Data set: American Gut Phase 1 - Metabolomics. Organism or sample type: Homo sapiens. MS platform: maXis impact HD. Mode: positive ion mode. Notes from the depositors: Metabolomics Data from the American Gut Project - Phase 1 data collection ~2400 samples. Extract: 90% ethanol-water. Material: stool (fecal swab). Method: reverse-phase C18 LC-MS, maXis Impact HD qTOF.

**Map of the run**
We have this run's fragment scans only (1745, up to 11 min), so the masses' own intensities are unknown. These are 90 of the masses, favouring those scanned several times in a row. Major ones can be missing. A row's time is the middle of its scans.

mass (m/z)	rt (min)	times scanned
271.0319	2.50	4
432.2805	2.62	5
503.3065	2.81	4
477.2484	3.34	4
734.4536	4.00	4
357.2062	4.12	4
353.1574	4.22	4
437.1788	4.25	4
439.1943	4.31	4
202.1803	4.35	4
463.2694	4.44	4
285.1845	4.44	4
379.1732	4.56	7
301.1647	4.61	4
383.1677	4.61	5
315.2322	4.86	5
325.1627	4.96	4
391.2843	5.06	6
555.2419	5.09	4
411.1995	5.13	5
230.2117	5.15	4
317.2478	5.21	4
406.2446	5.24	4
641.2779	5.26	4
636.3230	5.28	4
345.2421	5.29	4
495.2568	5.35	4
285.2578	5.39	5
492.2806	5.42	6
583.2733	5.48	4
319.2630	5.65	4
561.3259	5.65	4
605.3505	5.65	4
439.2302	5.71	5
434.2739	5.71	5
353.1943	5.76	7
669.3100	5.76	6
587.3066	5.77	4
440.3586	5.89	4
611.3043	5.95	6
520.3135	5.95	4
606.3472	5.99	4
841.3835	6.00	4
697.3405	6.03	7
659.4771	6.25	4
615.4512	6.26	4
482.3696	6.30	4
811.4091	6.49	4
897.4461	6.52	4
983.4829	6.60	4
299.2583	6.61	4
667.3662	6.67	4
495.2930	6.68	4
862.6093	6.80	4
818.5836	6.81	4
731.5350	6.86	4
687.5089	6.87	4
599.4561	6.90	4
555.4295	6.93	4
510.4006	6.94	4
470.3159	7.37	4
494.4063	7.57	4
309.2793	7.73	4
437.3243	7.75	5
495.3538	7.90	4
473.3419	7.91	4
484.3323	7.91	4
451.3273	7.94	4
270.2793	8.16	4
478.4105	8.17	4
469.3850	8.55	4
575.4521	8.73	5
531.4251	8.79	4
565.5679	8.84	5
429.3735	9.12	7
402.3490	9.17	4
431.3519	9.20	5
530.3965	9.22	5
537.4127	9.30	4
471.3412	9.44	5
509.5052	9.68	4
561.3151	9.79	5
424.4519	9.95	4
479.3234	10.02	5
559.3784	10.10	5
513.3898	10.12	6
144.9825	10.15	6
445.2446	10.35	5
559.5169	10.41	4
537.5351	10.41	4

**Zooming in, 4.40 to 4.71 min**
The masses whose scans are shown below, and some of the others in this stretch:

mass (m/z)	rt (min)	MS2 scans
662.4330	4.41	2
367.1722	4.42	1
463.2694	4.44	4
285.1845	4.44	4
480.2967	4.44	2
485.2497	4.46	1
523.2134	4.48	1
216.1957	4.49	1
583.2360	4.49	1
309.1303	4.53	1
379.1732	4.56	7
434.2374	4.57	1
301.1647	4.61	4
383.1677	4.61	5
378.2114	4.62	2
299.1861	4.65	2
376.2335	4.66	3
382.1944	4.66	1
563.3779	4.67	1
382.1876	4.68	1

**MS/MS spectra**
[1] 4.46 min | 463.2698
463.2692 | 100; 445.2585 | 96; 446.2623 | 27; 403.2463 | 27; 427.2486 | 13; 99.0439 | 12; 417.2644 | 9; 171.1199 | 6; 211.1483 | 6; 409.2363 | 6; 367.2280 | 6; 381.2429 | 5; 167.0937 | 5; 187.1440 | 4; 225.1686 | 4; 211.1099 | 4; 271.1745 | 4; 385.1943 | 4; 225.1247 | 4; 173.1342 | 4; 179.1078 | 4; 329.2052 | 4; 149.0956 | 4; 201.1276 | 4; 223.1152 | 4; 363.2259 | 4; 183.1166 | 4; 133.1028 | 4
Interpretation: Ion C26H39O7+, likely [M+H]+ of C26H38O7; structure open.
Peaks:
463.2692 C26H39O7+ precursor
445.2585 C26H37O6+ (loss of H2O)
427.2486 C26H35O5+ (loss of 2 H2O)
417.2644 C25H37O5+ (loss of CH2O2)
409.2363 C26H33O4+ (loss of 3 H2O)
403.2463 C24H35O5+ (loss of C2H4O2)
381.2429 C25H33O3+
367.2280 C24H31O3+
211.1483 C16H19+
99.0439 C5H7O2+

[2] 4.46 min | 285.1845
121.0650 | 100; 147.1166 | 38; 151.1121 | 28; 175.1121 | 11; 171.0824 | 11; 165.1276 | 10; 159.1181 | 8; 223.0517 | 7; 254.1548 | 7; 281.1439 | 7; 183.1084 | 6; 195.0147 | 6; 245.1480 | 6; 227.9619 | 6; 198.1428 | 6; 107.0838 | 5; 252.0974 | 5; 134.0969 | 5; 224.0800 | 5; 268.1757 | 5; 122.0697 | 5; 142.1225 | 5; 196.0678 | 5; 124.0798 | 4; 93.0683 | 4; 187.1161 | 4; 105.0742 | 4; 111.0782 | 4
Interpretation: Tentatively Androsta-1,4-Dien-3,17-Dione, CC12C=CC(=O)C=C1CCC1C2CCC2(C)C(=O)CCC12 (C19H24O2, [M+H]+).
Peaks:
175.1121 C12H15O+
165.1276 C11H17O+
151.1121 C10H15O+
147.1166 C11H15+
121.0650 C8H9O+
Chance of each structure:
Androsta-1,4-Dien-3,17-Dione, CC12C=CC(=O)C=C1CCC1C2CCC2(C)C(=O)CCC12 as [M+H]+, p=57%
CC12CCC3C(CCC4=CC(=O)C=CC43C)C1CC(=O)C2 as [M+H]+, p=18%
CC12C=CC(=O)C=C1CCC1C2CCC2(C)C(O)CCC12O as [M+H-H2O]+, p=16%
other, p=9%

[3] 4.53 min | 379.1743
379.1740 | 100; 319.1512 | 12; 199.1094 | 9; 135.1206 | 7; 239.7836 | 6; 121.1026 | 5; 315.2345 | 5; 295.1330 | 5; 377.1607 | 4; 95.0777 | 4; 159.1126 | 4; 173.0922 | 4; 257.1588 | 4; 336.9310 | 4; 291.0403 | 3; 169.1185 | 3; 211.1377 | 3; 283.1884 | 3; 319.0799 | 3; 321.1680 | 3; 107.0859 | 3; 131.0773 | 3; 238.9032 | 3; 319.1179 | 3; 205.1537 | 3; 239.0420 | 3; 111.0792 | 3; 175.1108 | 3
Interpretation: Tentative composition C18H28NaO7+. A better scan would help confirm this.

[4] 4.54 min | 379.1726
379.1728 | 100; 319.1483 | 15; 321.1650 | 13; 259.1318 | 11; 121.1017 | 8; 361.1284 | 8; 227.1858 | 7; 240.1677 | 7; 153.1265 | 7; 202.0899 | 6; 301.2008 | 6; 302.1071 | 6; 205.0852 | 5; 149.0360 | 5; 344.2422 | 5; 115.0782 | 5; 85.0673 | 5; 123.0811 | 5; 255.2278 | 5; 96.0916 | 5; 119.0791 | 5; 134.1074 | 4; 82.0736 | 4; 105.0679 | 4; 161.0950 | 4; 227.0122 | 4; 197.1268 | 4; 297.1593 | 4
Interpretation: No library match. No formula scored well. Small ions: 123.0811 C8H11O+, 121.1017 C9H13+.

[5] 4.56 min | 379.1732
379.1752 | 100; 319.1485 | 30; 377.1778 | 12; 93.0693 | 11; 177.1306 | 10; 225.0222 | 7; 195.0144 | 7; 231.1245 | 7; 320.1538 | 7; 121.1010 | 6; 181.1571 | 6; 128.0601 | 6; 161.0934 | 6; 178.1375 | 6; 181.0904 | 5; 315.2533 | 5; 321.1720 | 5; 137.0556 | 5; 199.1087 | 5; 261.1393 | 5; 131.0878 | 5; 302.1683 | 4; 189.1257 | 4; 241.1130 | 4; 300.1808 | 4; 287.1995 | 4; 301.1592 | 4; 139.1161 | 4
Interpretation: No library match. No formula scored well. Losses from the precursor: C6H12O6 to 199.1087. Small ions: 121.1010 C9H13+, 93.0693 C7H9+.

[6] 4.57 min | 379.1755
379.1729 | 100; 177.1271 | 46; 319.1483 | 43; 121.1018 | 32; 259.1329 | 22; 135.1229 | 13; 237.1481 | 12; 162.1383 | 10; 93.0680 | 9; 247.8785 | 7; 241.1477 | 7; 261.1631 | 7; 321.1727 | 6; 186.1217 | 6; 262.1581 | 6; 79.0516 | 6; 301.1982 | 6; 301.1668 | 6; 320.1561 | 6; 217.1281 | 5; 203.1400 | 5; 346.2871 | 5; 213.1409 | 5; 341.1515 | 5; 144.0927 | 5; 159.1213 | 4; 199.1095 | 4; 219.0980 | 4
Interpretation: Tentative composition C20H27O7+.

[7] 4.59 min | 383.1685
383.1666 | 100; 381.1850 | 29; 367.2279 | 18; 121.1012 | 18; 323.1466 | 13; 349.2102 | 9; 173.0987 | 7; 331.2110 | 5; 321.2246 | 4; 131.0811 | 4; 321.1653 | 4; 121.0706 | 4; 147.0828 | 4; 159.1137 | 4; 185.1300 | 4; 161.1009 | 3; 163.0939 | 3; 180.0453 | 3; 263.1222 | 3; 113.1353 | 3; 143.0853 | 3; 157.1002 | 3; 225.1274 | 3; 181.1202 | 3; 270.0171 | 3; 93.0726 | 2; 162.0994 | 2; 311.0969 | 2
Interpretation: Tentative composition C17H28NaO8+. A better scan would help confirm this.

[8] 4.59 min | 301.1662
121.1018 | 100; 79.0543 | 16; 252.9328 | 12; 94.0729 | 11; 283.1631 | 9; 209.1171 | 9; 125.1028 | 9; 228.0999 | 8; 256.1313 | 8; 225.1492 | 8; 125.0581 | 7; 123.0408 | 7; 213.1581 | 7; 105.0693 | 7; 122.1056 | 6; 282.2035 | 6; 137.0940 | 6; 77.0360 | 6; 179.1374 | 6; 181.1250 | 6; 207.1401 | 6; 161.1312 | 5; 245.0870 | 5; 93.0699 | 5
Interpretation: Ion C15H25O6+, likely [M+H]+ of C15H24O6; structure open. A better scan would help confirm this.
Peaks:
225.1492 C13H21O3+ (loss of C2H4O3)
209.1171 C12H17O3+ (loss of C3H8O3)
161.1312 C12H17+
121.1018 C9H13+
105.0693 C8H9+
93.0699 C7H9+
79.0543 C6H7+

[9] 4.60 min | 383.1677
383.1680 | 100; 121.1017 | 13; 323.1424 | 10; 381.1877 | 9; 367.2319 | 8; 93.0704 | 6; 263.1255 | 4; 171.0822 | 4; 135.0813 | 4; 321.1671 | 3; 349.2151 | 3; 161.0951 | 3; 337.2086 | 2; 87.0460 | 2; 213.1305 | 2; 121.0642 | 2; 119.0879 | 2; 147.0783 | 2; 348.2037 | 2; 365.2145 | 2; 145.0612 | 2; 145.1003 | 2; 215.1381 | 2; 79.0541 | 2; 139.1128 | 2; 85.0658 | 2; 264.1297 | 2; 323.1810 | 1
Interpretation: Tentative composition C17H28NaO8+.

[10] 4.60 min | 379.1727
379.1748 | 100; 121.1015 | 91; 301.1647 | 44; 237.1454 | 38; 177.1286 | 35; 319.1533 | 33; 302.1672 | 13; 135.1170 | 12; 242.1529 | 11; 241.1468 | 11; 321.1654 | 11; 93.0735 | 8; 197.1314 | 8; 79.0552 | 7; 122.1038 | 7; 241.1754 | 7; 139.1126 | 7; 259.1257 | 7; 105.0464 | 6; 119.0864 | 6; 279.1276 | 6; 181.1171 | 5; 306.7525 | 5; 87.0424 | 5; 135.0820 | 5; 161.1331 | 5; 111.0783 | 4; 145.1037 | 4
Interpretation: Tentative composition C20H27O7+. A better scan would help confirm this.

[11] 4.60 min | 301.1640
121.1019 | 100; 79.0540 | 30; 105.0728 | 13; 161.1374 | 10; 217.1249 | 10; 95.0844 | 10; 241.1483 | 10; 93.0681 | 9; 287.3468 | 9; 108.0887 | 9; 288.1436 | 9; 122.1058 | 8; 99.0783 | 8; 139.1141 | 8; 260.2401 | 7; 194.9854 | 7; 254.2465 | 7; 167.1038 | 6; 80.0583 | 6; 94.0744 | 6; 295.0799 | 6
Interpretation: Tentative composition C15H25O6+. A better scan would help confirm this.
Peaks:
121.1019 C9H13+
95.0844 C7H11+
79.0540 C6H7+

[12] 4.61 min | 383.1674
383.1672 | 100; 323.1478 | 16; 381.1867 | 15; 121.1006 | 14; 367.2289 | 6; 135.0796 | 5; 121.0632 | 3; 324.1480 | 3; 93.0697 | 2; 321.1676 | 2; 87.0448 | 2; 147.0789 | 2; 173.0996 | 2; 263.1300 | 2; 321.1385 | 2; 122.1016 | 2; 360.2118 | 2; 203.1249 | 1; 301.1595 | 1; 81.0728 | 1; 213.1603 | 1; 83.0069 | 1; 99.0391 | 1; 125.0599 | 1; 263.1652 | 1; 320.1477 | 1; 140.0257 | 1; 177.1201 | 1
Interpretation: Tentative composition C17H28NaO8+.
Peaks:
383.1672 C17H28NaO8+ precursor
321.1676 C16H26NaO5+ (loss of CH2O3)
263.1652 C16H23O3+
135.0796 C9H11O+
125.0599 C7H9O2+
121.1006 C9H13+
93.0697 C7H9+
87.0448 C4H7O2+
Chance of each structure for C17H28O8 [M+Na]+:
4,6,8-triacetyloxynonan-2-yl acetate, CC(=O)OC(C)CC(CC(CC(C)OC(C)=O)OC(C)=O)OC(C)=O, p=18%
[5-acetyloxy-3,3-bis(2-acetyloxyethyl)pentyl] acetate, CC(=O)OCCC(CCOC(C)=O)(CCOC(C)=O)CCOC(C)=O, p=7%
other, p=75%

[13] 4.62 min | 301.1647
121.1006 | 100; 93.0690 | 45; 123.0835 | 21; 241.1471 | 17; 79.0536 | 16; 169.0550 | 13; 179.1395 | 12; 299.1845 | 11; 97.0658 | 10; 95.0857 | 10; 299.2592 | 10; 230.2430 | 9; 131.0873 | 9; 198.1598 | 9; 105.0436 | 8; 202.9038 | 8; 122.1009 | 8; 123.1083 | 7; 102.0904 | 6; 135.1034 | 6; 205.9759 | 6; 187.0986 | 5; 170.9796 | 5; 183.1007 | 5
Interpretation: Ion C15H25O6+, likely [M+H]+ of C15H24O6; structure open.
Peaks:
183.1007 C10H15O3+
121.1006 C9H13+
95.0857 C7H11+
93.0690 C7H9+
79.0536 C6H7+

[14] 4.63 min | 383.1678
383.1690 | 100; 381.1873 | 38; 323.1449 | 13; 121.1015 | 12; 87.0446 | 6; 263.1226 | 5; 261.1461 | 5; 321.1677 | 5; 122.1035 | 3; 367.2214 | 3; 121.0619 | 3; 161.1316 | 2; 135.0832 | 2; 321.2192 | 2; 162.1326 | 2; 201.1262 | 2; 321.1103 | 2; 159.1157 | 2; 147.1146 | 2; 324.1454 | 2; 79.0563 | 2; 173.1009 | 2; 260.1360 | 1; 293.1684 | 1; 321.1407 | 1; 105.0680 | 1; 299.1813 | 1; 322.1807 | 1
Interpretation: Tentative composition C17H28NaO8+.

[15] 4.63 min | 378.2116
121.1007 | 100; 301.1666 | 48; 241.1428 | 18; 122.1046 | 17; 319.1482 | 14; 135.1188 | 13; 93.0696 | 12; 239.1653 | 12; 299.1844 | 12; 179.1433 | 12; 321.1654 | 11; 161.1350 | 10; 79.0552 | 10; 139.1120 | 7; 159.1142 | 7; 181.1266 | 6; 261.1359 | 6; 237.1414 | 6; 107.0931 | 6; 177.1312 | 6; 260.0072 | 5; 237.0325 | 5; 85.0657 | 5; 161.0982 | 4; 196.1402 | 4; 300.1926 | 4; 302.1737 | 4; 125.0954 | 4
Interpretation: The ion is C17H32NO8+. A better scan would help confirm this.
Peaks:
299.1844 C16H27O5+ (loss of CH5NO3)
241.1428 C13H21O4+
179.1433 C12H19O+
139.1120 C9H15O+
121.1007 C9H13+
93.0696 C7H9+

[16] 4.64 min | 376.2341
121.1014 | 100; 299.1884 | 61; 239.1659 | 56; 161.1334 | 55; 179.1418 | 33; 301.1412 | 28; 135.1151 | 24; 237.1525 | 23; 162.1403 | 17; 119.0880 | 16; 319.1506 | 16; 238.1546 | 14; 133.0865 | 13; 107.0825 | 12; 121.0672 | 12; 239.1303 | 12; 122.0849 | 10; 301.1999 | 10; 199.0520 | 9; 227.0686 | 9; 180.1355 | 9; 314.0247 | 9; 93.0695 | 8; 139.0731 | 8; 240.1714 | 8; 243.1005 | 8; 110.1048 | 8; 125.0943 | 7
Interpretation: The ion is C18H34NO7+. A better scan would help confirm this.

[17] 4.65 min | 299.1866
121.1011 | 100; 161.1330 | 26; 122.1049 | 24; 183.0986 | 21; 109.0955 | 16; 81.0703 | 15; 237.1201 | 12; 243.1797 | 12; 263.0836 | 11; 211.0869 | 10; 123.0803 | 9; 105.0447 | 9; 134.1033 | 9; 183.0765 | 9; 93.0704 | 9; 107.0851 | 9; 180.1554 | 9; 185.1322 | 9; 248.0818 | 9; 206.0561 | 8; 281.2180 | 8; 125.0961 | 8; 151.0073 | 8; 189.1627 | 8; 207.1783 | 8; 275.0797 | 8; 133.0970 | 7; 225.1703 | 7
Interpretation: Tentative composition C17H23N4O+.
Peaks:
211.0869 C13H11N2O+ (loss of C4H12N2)
189.1627 C14H21+
185.1322 C14H17+
161.1330 C12H17+
125.0961 C8H13O+
123.0803 C8H11O+
121.1011 C9H13+
107.0851 C8H11+
105.0447 C6H5N2+
93.0704 C7H9+
81.0703 C6H9+
Chance of each structure for C17H22N4O [M+H]+:
N#CC1CCC(C#N)N1C(=O)CNC12CC3CC(CC1C3)C2, p=38%
other, p=62%

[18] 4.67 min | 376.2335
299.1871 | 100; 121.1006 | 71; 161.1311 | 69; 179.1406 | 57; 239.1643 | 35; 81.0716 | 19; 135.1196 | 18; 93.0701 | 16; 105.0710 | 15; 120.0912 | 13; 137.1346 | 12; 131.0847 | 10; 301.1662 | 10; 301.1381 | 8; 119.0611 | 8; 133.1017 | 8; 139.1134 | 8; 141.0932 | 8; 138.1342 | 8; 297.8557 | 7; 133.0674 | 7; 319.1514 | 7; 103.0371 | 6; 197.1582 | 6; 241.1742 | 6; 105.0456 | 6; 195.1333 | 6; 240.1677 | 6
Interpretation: The ion is C18H34NO7+. A better scan would help confirm this.

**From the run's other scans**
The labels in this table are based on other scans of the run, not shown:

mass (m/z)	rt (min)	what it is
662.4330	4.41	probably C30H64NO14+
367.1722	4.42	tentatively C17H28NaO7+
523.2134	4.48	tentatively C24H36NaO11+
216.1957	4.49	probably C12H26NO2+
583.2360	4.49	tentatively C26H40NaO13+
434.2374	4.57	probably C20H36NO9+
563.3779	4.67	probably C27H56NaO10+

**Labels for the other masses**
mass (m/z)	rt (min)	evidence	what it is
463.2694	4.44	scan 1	probably C26H38O7 [M+H]+
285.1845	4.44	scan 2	tentatively Androsta-1,4-Dien-3,17-Dione, C19H24O2 [M+H]+
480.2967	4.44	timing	probably [M+NH4]+ of the molecule that gives 463.2694 (C26H38O7)
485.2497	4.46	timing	probably [M+Na]+ of the molecule that gives 463.2694 (C26H38O7)
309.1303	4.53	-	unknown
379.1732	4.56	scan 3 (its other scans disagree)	tentatively C18H28NaO7+
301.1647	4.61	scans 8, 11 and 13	probably C15H24O6 [M+H]+
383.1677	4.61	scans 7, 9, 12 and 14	tentatively C17H28NaO8+
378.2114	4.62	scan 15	probably C17H32NO8+
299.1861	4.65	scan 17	tentatively C17H23N4O+
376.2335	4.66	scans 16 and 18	probably C18H34NO7+
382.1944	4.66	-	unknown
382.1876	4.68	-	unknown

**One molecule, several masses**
- At 4.44 min, 3 masses probably come from one molecule, C26H38O7: 463.2694 [M+H]+, 485.2497 [M+Na]+ and 480.2967 [M+NH4]+.